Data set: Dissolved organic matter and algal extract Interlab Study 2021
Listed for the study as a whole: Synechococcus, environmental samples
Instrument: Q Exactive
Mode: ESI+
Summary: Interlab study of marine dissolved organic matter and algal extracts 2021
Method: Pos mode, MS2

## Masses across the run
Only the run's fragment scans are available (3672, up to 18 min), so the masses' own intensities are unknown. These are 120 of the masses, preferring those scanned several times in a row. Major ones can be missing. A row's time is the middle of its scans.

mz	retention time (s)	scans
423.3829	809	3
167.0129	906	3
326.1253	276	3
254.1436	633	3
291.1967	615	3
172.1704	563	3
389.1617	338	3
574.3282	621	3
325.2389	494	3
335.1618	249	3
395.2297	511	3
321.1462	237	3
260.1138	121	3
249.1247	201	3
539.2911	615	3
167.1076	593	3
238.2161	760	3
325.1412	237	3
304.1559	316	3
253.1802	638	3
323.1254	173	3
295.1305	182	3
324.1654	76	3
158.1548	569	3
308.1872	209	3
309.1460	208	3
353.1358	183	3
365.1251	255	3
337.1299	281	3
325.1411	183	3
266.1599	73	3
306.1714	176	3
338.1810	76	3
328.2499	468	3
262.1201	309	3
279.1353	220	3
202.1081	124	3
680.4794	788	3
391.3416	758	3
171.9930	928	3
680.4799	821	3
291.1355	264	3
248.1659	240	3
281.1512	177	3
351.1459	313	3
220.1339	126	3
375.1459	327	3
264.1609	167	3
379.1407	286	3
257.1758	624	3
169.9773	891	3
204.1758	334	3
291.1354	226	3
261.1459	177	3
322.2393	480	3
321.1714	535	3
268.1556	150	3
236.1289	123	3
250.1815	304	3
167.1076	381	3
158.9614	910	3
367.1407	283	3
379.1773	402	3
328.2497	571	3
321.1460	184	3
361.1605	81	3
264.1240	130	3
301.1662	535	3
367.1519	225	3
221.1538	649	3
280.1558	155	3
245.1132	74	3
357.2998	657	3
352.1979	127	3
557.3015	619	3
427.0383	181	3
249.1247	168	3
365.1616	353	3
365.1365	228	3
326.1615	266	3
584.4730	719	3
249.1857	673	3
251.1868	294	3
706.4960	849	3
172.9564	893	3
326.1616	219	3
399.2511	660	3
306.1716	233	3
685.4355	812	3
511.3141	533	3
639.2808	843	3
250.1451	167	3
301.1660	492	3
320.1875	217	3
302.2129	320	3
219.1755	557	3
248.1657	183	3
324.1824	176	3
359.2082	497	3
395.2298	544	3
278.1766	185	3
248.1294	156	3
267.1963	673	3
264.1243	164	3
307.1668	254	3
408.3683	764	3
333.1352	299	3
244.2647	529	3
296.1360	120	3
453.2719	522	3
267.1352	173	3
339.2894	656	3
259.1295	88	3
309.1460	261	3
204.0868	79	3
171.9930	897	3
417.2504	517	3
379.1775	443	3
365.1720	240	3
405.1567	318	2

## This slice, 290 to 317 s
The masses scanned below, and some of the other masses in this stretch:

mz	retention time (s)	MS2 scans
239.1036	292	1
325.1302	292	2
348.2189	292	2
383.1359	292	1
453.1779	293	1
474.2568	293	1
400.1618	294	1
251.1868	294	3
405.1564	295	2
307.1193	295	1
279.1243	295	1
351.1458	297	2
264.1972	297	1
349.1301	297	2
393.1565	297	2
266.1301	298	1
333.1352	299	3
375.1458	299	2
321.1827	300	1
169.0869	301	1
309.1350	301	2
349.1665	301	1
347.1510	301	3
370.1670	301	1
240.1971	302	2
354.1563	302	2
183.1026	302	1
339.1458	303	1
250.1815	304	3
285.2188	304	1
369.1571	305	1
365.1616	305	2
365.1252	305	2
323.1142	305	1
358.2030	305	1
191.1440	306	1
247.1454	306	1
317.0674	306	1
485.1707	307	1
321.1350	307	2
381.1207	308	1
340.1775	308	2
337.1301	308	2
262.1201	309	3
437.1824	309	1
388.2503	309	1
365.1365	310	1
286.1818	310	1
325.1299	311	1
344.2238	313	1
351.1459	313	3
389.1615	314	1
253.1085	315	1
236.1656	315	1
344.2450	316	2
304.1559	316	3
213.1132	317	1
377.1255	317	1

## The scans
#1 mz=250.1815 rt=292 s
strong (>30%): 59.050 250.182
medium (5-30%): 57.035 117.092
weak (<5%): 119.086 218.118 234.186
Composition C15H24NO2+; not identified further. Confidence 0.99.
Peak assignments: m/z 250.182 precursor | m/z 119.086 C9H11+ | m/z 117.092 C6H13O2+ | m/z 59.050 C3H7O+ | m/z 57.035 C3H5O+

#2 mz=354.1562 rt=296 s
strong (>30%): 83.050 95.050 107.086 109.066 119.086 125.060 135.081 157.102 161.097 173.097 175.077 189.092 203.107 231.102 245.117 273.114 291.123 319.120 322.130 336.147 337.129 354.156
Composition C17H24NO7+; not identified further. Confidence 1.00.
Peak assignments: m/z 354.156 precursor | m/z 337.129 C17H21O7+ | m/z 336.147 C17H22NO6+ | m/z 322.130 C16H20NO6+ | m/z 319.120 C17H19O6+ | m/z 291.123 C16H19O5+ | m/z 273.114 C16H17O4+ | m/z 245.117 C15H17O3+ | m/z 231.102 C14H15O3+ | m/z 203.107 C13H15O2+ | m/z 189.092 C12H13O2+ | m/z 175.077 C11H11O2+ | m/z 173.097 C12H13O+ | m/z 161.097 C11H13O+ | m/z 157.102 C12H13+ | m/z 125.060 C7H9O2+ | m/z 119.086 C9H11+ | m/z 109.066 C7H9O+ | m/z 107.086 C8H11+ | m/z 95.050 C6H7O+ | m/z 83.050 C5H7O+

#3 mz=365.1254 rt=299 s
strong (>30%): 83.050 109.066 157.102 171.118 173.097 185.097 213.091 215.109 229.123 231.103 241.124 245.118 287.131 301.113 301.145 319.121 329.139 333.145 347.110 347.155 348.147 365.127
Best ion formula, uncertain: C18H21O8+. Confidence 0.81.
Peak assignments: m/z 365.127 precursor | m/z 319.121 C17H19O6+ | m/z 287.131 C17H19O4+ | m/z 245.118 C15H17O3+ | m/z 241.124 C16H17O2+ | m/z 231.103 C14H15O3+ | m/z 229.123 C15H17O2+ | m/z 215.109 C14H15O2+ | m/z 213.091 C14H13O2+ | m/z 185.097 C13H13O+ | m/z 173.097 C12H13O+ | m/z 171.118 C13H15+ | m/z 157.102 C12H13+ | m/z 109.066 C7H9O+ | m/z 83.050 C5H7O+

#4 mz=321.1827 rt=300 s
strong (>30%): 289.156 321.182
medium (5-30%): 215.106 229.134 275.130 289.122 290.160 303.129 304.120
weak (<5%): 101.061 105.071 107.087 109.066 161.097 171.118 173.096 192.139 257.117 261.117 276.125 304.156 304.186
Best ion formula, uncertain: C17H25N2O4+. A better scan would help confirm this. Confidence 0.73.
Peak assignments: m/z 321.182 precursor | m/z 289.156 C16H21N2O3+ | m/z 275.130 C16H19O4+ | m/z 257.117 C16H17O3+ | m/z 229.134 C14H17N2O+

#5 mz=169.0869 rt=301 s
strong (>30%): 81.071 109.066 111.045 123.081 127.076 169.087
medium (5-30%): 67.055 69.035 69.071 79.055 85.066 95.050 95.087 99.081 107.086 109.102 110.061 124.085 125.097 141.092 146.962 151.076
Composition C9H13O3+; not identified further. Confidence 1.00.
Peak assignments: m/z 169.087 precursor | m/z 151.076 C9H11O2+ | m/z 141.092 C8H13O2+ | m/z 127.076 C7H11O2+ | m/z 125.097 C8H13O+ | m/z 111.045 C6H7O2+ | m/z 109.066 C7H9O+ | m/z 107.086 C8H11+ | m/z 99.081 C6H11O+ | m/z 95.087 C7H11+ | m/z 95.050 C6H7O+ | m/z 85.066 C5H9O+ | m/z 81.071 C6H9+ | m/z 79.055 C6H7+ | m/z 69.071 C5H9+ | m/z 69.035 C4H5O+ | m/z 67.055 C5H7+
Candidates for C9H12O3 [M+H]+, with the chance of each: 3-methyl-2-(3-oxobutyl)-2H-furan-5-one, CC(=O)CCC1OC(=O)C=C1C (0.05) | Epoxyoxophorone, CC1(C)CC(=O)C2OC2(C)C1=O (0.04) | 2-(3-oxobutyl)cyclopentane-1,3-dione, CC(=O)CCC1C(=O)CCC1=O (0.03) | CC(=O)CCC1=C(C)COC1=O (in silico) (0.03) | none of these (0.85)

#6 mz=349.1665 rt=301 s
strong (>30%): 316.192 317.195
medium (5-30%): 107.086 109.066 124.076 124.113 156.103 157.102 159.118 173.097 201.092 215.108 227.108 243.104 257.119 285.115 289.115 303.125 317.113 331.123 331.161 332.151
C19H25O6+; most likely C19H24O6 as [M+H]+. No structure assigned.

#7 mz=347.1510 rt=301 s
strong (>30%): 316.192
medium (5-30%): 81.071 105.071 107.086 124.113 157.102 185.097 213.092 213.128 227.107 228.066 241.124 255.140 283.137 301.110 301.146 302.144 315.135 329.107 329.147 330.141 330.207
C19H23O6+; most likely C19H22O6 as [M+H]+. No structure assigned.

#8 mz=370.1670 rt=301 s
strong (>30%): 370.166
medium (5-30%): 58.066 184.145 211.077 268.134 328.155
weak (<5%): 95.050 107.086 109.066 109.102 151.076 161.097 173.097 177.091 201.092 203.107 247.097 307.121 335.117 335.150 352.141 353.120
Likely Diacetylmorphine (Heroin), CC(=O)Oc1ccc2c3c1OC1C(OC(C)=O)C=CC4C(C2)N(C)CCC341 or a close isomer (C21H23NO5, [M+H]+). Confidence 0.88.
Peak assignments: m/z 370.166 precursor | m/z 328.155 C19H22NO4+ | m/z 307.121 C19H17NO3+• | m/z 268.134 C17H18NO2+ | m/z 247.097 C14H15O4+ | m/z 211.077 C14H11O2+ | m/z 203.107 C13H15O2+ | m/z 201.092 C13H13O2+ | m/z 177.091 C11H13O2+ | m/z 173.097 C12H13O+ | m/z 161.097 C11H13O+ | m/z 151.076 C9H11O2+ | m/z 109.102 C8H13+ | m/z 109.066 C7H9O+ | m/z 107.086 C8H11+ | m/z 95.050 C6H7O+ | m/z 58.066 C3H8N+
Candidates for C21H23NO5 [M+H]+, with the chance of each: Diacetylmorphine (Heroin), CC(=O)Oc1ccc2c3c1OC1C(OC(C)=O)C=CC4C(C2)N(C)CCC341 (0.12) | none of these (0.88)

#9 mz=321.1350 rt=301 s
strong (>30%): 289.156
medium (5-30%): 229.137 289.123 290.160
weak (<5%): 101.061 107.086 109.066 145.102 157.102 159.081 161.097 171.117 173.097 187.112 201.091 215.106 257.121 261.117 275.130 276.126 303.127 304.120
C17H21O6+; most likely C17H20O6 as [M+H]+. No structure assigned. Some main peaks are unassigned, so the spectrum may be mixed.

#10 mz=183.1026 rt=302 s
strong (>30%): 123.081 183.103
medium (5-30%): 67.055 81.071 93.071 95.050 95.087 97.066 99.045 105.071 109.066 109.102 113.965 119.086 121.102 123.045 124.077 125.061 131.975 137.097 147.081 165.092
Composition C10H15O3+; not identified further. Confidence 1.00.
Peak assignments: m/z 183.103 precursor | m/z 165.092 C10H13O2+ | m/z 147.081 C10H11O+ | m/z 137.097 C9H13O+ | m/z 125.061 C7H9O2+ | m/z 123.045 C7H7O2+ | m/z 119.086 C9H11+ | m/z 109.102 C8H13+ | m/z 109.066 C7H9O+ | m/z 105.071 C8H9+ | m/z 99.045 C5H7O2+ | m/z 97.066 C6H9O+ | m/z 95.087 C7H11+ | m/z 95.050 C6H7O+ | m/z 93.071 C7H9+ | m/z 81.071 C6H9+ | m/z 67.055 C5H7+

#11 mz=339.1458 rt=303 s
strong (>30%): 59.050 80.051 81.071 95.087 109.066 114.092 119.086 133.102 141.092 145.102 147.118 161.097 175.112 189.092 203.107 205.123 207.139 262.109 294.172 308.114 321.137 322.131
Best ion formula, uncertain: C17H23O7+. Another ion of the same compound would help confirm this. Confidence 0.68.
Peak assignments: m/z 321.137 C17H21O6+ | m/z 207.139 C13H19O2+ | m/z 205.123 C13H17O2+ | m/z 203.107 C13H15O2+ | m/z 189.092 C12H13O2+ | m/z 175.112 C12H15O+ | m/z 161.097 C11H13O+ | m/z 147.118 C11H15+ | m/z 145.102 C11H13+ | m/z 141.092 C8H13O2+ | m/z 119.086 C9H11+ | m/z 109.066 C7H9O+ | m/z 95.087 C7H11+ | m/z 81.071 C6H9+ | m/z 59.050 C3H7O+

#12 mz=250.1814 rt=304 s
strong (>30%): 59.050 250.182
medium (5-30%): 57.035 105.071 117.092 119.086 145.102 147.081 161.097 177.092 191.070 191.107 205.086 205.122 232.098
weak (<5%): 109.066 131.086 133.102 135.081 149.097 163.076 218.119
Composition C15H24NO2+; not identified further. Confidence 0.99.
Peak assignments: m/z 250.182 precursor | m/z 191.107 C12H15O2+ | m/z 177.092 C11H13O2+ | m/z 163.076 C10H11O2+ | m/z 161.097 C11H13O+ | m/z 149.097 C10H13O+ | m/z 147.081 C10H11O+ | m/z 145.102 C11H13+ | m/z 131.086 C10H11+ | m/z 119.086 C9H11+ | m/z 117.092 C6H13O2+ | m/z 109.066 C7H9O+ | m/z 105.071 C8H9+ | m/z 59.050 C3H7O+ | m/z 57.035 C3H5O+

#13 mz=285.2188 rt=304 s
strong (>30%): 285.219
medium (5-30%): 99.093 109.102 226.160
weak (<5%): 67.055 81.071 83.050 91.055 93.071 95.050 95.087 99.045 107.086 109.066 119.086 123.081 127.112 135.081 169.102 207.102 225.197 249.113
Best ion formula, uncertain: C15H29N2O3+. Confidence 0.56.
Peak assignments: m/z 285.219 precursor | m/z 225.197 C13H25N2O+ | m/z 127.112 C8H15O+ | m/z 119.086 C9H11+ | m/z 109.102 C8H13+ | m/z 109.066 C7H9O+ | m/z 107.086 C8H11+ | m/z 99.093 C5H11N2+ | m/z 99.045 C5H7O2+ | m/z 95.087 C7H11+ | m/z 95.050 C6H7O+ | m/z 93.071 C7H9+ | m/z 91.055 C7H7+ | m/z 83.050 C5H7O+ | m/z 81.071 C6H9+ | m/z 67.055 C5H7+

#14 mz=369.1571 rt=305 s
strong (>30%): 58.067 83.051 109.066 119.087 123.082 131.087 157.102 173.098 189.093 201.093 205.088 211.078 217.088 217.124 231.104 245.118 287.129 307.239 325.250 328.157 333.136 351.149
Best ion formula, uncertain: C18H25O8+. Confidence 0.53.
Peak assignments: m/z 333.136 C18H21O6+ | m/z 287.129 C17H19O4+ | m/z 245.118 C15H17O3+ | m/z 231.104 C14H15O3+ | m/z 217.124 C14H17O2+ | m/z 217.088 C13H13O3+ | m/z 205.088 C12H13O3+ | m/z 201.093 C13H13O2+ | m/z 189.093 C12H13O2+ | m/z 173.098 C12H13O+ | m/z 157.102 C12H13+ | m/z 131.087 C10H11+ | m/z 119.087 C9H11+ | m/z 109.066 C7H9O+ | m/z 83.051 C5H7O+

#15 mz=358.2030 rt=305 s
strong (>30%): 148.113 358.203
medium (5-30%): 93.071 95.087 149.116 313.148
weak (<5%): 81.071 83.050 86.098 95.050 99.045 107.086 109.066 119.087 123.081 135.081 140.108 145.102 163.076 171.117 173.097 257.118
Best ion formula, uncertain: C21H28NO4+. Confidence 0.89.
Peak assignments: m/z 358.203 precursor | m/z 257.118 C16H17O3+ | m/z 173.097 C12H13O+ | m/z 171.117 C13H15+ | m/z 163.076 C10H11O2+ | m/z 148.113 C10H14N+ | m/z 145.102 C11H13+ | m/z 140.108 C8H14NO+ | m/z 119.087 C9H11+ | m/z 109.066 C7H9O+ | m/z 107.086 C8H11+ | m/z 99.045 C5H7O2+ | m/z 95.087 C7H11+ | m/z 95.050 C6H7O+ | m/z 93.071 C7H9+ | m/z 86.098 C5H12N+ | m/z 83.050 C5H7O+ | m/z 81.071 C6H9+

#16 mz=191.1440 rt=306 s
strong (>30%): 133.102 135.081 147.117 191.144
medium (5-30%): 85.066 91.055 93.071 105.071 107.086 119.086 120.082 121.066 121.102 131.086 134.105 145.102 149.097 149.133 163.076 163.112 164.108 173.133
Composition C13H19O+; not identified further. Confidence 1.00.
Peak assignments: m/z 191.144 precursor | m/z 173.133 C13H17+ | m/z 163.112 C11H15O+ | m/z 149.133 C11H17+ | m/z 149.097 C10H13O+ | m/z 147.117 C11H15+ | m/z 145.102 C11H13+ | m/z 131.086 C10H11+ | m/z 121.066 C8H9O+ | m/z 119.086 C9H11+ | m/z 107.086 C8H11+ | m/z 105.071 C8H9+ | m/z 93.071 C7H9+ | m/z 91.055 C7H7+ | m/z 85.066 C5H9O+

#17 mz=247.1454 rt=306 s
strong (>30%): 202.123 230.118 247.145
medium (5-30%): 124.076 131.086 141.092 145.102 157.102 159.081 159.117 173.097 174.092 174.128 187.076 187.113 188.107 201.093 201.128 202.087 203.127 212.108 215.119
Composition C14H19N2O2+; not identified further. Confidence 1.00.
Peak assignments: m/z 247.145 precursor | m/z 230.118 C14H16NO2+ | m/z 215.119 C13H15N2O+ | m/z 212.108 C14H14NO+ | m/z 202.123 C13H16NO+ | m/z 202.087 C12H12NO2+ | m/z 201.093 C13H13O2+ | m/z 188.107 C12H14NO+ | m/z 187.113 C13H15O+ | m/z 187.076 C12H11O2+ | m/z 174.128 C12H16N+ | m/z 174.092 C11H12NO+ | m/z 173.097 C12H13O+ | m/z 159.117 C12H15+ | m/z 159.081 C11H11O+ | m/z 157.102 C12H13+ | m/z 145.102 C11H13+ | m/z 141.092 C8H13O2+ | m/z 131.086 C10H11+ | m/z 124.076 C7H10NO+

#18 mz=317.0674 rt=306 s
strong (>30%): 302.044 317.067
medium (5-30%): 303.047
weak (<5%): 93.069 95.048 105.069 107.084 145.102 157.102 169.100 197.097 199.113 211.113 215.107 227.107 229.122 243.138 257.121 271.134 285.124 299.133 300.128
Composition C16H13O7+; not identified further. Confidence 1.00.
Peak assignments: m/z 317.067 precursor | m/z 302.044 C15H10O7+•

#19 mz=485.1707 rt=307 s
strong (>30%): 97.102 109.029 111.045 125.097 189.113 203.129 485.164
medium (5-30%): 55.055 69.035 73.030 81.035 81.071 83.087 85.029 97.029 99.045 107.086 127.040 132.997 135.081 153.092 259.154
Fragments with one fitting formula: 111.045 C6H7O2+, 109.029 C6H5O2+, 107.086 C8H11+, 99.045 C5H7O2+, 97.102 C7H13+, 97.029 C5H5O2+, 85.029 C4H5O2+, 83.087 C6H11+, 81.071 C6H9+, 81.035 C5H5O+, 73.030 C3H5O2+, 69.035 C4H5O+, 55.055 C4H7+. No confident formula. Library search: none.

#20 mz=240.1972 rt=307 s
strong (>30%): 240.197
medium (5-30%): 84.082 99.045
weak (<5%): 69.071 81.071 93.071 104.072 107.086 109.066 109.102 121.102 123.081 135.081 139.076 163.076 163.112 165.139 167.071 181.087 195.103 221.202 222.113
Composition C14H26NO2+; not identified further. Confidence 0.97.
Peak assignments: m/z 240.197 precursor | m/z 163.112 C11H15O+ | m/z 139.076 C8H11O2+ | m/z 109.102 C8H13+ | m/z 109.066 C7H9O+ | m/z 107.086 C8H11+ | m/z 104.072 C4H10NO2+ | m/z 99.045 C5H7O2+ | m/z 93.071 C7H9+ | m/z 84.082 C5H10N+ | m/z 81.071 C6H9+ | m/z 69.071 C5H9+

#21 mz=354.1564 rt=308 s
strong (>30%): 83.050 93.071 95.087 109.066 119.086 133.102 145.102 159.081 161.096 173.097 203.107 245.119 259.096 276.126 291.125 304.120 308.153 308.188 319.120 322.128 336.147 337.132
Composition C17H24NO7+; not identified further. Confidence 0.99.
Peak assignments: m/z 337.132 C17H21O7+ | m/z 336.147 C17H22NO6+ | m/z 319.120 C17H19O6+ | m/z 304.120 C16H18NO5+ | m/z 291.125 C16H19O5+ | m/z 276.126 C15H18NO4+ | m/z 245.119 C15H17O3+ | m/z 203.107 C13H15O2+ | m/z 173.097 C12H13O+ | m/z 161.096 C11H13O+ | m/z 159.081 C11H11O+ | m/z 145.102 C11H13+ | m/z 119.086 C9H11+ | m/z 109.066 C7H9O+ | m/z 95.087 C7H11+ | m/z 93.071 C7H9+ | m/z 83.050 C5H7O+

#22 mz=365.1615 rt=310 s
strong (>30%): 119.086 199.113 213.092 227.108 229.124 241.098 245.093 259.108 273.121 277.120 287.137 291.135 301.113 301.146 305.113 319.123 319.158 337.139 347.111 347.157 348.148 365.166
Composition C19H25O7+; not identified further. A better scan would help confirm this.

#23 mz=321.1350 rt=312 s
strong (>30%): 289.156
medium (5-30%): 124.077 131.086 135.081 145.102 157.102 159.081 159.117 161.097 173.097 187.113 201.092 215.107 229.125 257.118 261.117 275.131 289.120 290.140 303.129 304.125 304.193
Precursor loses CH2O2 to 275.131, CH2O2 + H2O to 257.118, C6H10O5 to 159.081, C6H8O6 to 145.102. Fragments with one fitting formula: 159.117 C12H15+, 157.102 C12H13+, 145.102 C11H13+, 131.086 C10H11+. No confident formula. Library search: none.

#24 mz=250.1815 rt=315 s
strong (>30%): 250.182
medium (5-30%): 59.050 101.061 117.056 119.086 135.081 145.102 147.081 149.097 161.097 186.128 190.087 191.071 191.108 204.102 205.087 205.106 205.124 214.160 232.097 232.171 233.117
Composition C15H24NO2+; not identified further. Confidence 0.96.
Peak assignments: m/z 250.182 precursor | m/z 232.171 C15H22NO+ | m/z 214.160 C15H20N+ | m/z 205.124 C13H17O2+ | m/z 191.108 C12H15O2+ | m/z 186.128 C13H16N+ | m/z 161.097 C11H13O+ | m/z 149.097 C10H13O+ | m/z 147.081 C10H11O+ | m/z 145.102 C11H13+ | m/z 119.086 C9H11+ | m/z 101.061 C5H9O2+ | m/z 59.050 C3H7O+

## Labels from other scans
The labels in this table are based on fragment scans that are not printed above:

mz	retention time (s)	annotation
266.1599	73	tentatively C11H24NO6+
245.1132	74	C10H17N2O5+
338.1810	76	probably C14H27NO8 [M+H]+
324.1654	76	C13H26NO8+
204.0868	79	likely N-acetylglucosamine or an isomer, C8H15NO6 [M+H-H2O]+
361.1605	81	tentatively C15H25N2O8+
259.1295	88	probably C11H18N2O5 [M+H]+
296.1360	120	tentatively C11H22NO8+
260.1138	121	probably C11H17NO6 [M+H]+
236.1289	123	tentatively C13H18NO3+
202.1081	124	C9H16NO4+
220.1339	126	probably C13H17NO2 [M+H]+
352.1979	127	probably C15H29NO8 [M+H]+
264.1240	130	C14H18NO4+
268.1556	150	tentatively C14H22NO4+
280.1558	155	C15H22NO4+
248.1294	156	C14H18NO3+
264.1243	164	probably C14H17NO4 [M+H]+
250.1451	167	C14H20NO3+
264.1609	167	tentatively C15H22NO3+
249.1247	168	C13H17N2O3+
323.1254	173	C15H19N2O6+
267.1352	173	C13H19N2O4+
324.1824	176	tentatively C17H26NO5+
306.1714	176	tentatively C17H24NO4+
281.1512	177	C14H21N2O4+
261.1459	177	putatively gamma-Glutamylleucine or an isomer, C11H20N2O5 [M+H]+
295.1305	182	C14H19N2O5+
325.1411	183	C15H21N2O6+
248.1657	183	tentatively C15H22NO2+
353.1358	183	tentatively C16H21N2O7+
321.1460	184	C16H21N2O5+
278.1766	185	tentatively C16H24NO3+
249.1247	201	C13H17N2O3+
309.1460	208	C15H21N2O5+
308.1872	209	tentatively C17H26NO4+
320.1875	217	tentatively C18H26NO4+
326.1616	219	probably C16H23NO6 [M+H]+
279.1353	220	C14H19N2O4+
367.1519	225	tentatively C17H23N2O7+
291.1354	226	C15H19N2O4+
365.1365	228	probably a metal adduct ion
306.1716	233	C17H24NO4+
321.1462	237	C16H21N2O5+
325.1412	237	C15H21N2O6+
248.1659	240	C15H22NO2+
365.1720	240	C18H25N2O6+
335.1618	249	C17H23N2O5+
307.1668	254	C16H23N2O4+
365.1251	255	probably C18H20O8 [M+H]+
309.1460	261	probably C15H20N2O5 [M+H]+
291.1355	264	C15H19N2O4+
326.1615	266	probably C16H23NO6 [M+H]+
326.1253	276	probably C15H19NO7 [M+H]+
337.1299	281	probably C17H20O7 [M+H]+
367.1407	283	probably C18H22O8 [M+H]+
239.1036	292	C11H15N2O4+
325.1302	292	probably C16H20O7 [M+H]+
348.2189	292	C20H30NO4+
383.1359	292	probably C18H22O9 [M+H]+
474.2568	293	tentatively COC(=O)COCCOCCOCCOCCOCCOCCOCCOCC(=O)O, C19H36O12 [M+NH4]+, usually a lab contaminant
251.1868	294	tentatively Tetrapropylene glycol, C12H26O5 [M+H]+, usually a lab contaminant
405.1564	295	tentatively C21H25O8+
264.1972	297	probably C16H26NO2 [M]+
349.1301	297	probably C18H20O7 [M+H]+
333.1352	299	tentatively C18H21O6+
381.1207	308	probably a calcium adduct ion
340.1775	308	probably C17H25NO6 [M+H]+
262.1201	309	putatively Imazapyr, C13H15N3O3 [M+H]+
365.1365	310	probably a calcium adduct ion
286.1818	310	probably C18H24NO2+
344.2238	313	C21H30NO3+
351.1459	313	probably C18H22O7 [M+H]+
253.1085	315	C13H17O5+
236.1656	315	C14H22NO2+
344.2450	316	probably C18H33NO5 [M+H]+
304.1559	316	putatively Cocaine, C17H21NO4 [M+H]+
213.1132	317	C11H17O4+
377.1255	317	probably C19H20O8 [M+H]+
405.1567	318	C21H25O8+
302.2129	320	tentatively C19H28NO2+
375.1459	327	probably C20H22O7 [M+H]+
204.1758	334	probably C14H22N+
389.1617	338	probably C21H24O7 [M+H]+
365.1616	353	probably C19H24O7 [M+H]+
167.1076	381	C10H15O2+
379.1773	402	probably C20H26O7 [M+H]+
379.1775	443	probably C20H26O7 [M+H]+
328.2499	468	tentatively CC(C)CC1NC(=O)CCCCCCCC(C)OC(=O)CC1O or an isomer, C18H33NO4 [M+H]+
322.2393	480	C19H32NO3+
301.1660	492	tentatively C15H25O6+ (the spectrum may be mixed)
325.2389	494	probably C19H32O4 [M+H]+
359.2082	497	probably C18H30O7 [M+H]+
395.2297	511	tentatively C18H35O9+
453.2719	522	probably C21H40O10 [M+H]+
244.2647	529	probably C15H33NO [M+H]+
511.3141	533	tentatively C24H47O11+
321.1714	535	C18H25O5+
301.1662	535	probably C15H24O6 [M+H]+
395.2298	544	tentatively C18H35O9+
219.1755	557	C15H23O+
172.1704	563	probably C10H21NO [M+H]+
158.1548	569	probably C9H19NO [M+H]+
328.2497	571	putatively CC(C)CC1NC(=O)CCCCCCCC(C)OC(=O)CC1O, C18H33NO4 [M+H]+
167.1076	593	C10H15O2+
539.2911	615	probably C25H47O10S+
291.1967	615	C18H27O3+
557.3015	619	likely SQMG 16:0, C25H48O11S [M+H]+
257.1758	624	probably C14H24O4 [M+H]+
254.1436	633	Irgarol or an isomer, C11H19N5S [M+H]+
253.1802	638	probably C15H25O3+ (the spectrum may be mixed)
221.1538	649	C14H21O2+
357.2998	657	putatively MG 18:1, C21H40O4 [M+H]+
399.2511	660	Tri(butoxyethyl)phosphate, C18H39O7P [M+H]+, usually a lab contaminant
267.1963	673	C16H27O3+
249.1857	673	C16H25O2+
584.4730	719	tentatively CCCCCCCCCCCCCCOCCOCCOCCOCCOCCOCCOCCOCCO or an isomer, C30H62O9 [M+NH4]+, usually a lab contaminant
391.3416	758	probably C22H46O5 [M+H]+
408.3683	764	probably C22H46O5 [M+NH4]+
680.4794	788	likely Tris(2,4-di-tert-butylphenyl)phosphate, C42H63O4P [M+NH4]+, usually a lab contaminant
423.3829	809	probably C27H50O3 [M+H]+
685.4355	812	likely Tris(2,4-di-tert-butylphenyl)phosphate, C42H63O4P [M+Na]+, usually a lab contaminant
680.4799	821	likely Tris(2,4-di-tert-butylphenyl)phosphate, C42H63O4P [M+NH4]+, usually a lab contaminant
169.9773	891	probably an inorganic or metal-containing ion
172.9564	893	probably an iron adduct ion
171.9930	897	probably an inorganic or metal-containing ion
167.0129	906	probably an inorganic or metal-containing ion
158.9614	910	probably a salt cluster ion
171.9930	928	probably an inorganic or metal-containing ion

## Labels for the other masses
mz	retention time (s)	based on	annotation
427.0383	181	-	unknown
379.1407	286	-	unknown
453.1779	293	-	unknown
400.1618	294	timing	probably [M+NH4]+ of the molecule that gives 383.1359 (C18H22O9)
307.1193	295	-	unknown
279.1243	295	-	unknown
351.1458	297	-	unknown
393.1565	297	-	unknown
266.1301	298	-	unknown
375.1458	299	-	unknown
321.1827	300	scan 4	tentatively C17H25N2O4+
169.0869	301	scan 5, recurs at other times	C9H13O3+ (perhaps background, or a peak's tail)
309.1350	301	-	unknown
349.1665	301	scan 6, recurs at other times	probably C19H24O6 [M+H]+ (perhaps background, or a peak's tail)
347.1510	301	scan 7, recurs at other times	probably C19H22O6 [M+H]+ (perhaps background, or a peak's tail)
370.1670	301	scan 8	likely Diacetylmorphine (Heroin) or an isomer, C21H23NO5 [M+H]+
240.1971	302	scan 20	C14H26NO2+
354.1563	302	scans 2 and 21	C17H24NO7+
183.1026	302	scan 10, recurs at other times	C10H15O3+ (perhaps background, or a peak's tail)
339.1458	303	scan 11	tentatively C17H23O7+
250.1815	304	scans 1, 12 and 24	C15H24NO2+
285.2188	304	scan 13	tentatively C15H29N2O3+
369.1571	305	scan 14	tentatively C18H25O8+
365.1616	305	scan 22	probably C19H25O7+
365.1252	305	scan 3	tentatively C18H21O8+
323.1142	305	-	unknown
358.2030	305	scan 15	tentatively C21H28NO4+
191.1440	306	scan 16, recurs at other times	C13H19O+ (perhaps background, or a peak's tail)
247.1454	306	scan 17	C14H19N2O2+
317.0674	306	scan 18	C16H13O7+
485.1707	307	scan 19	unknown
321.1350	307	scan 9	probably C17H20O6 [M+H]+ (the spectrum may be mixed)
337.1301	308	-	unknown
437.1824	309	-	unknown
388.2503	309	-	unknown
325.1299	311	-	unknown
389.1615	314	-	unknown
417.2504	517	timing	probably [M+H-2H2O]+ of the molecule that gives 453.2719 (C21H40O10)
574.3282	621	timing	probably [M+NH4]+ of the molecule that gives 557.3015 (likely SQMG 16:0)
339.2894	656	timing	probably [M+H-H2O]+ of the molecule that gives 357.2998 (putatively MG 18:1)
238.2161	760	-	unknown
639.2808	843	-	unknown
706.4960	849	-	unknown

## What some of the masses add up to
- At 292 s, 2 masses probably come from one molecule, C18H22O9: 383.1359 [M+H]+ and 400.1618 [M+NH4]+.
- At 522 s, 2 masses probably come from one molecule, C21H40O10: 453.2719 [M+H]+ and 417.2504 [M+H-2H2O]+.
- At 619 s, 2 masses probably come from one molecule, likely SQMG 16:0 (C25H48O11S): 557.3015 [M+H]+ and 574.3282 [M+NH4]+.
- At 657 s, 2 masses probably come from one molecule, putatively MG 18:1 (C21H40O4): 357.2998 [M+H]+ and 339.2894 [M+H-H2O]+.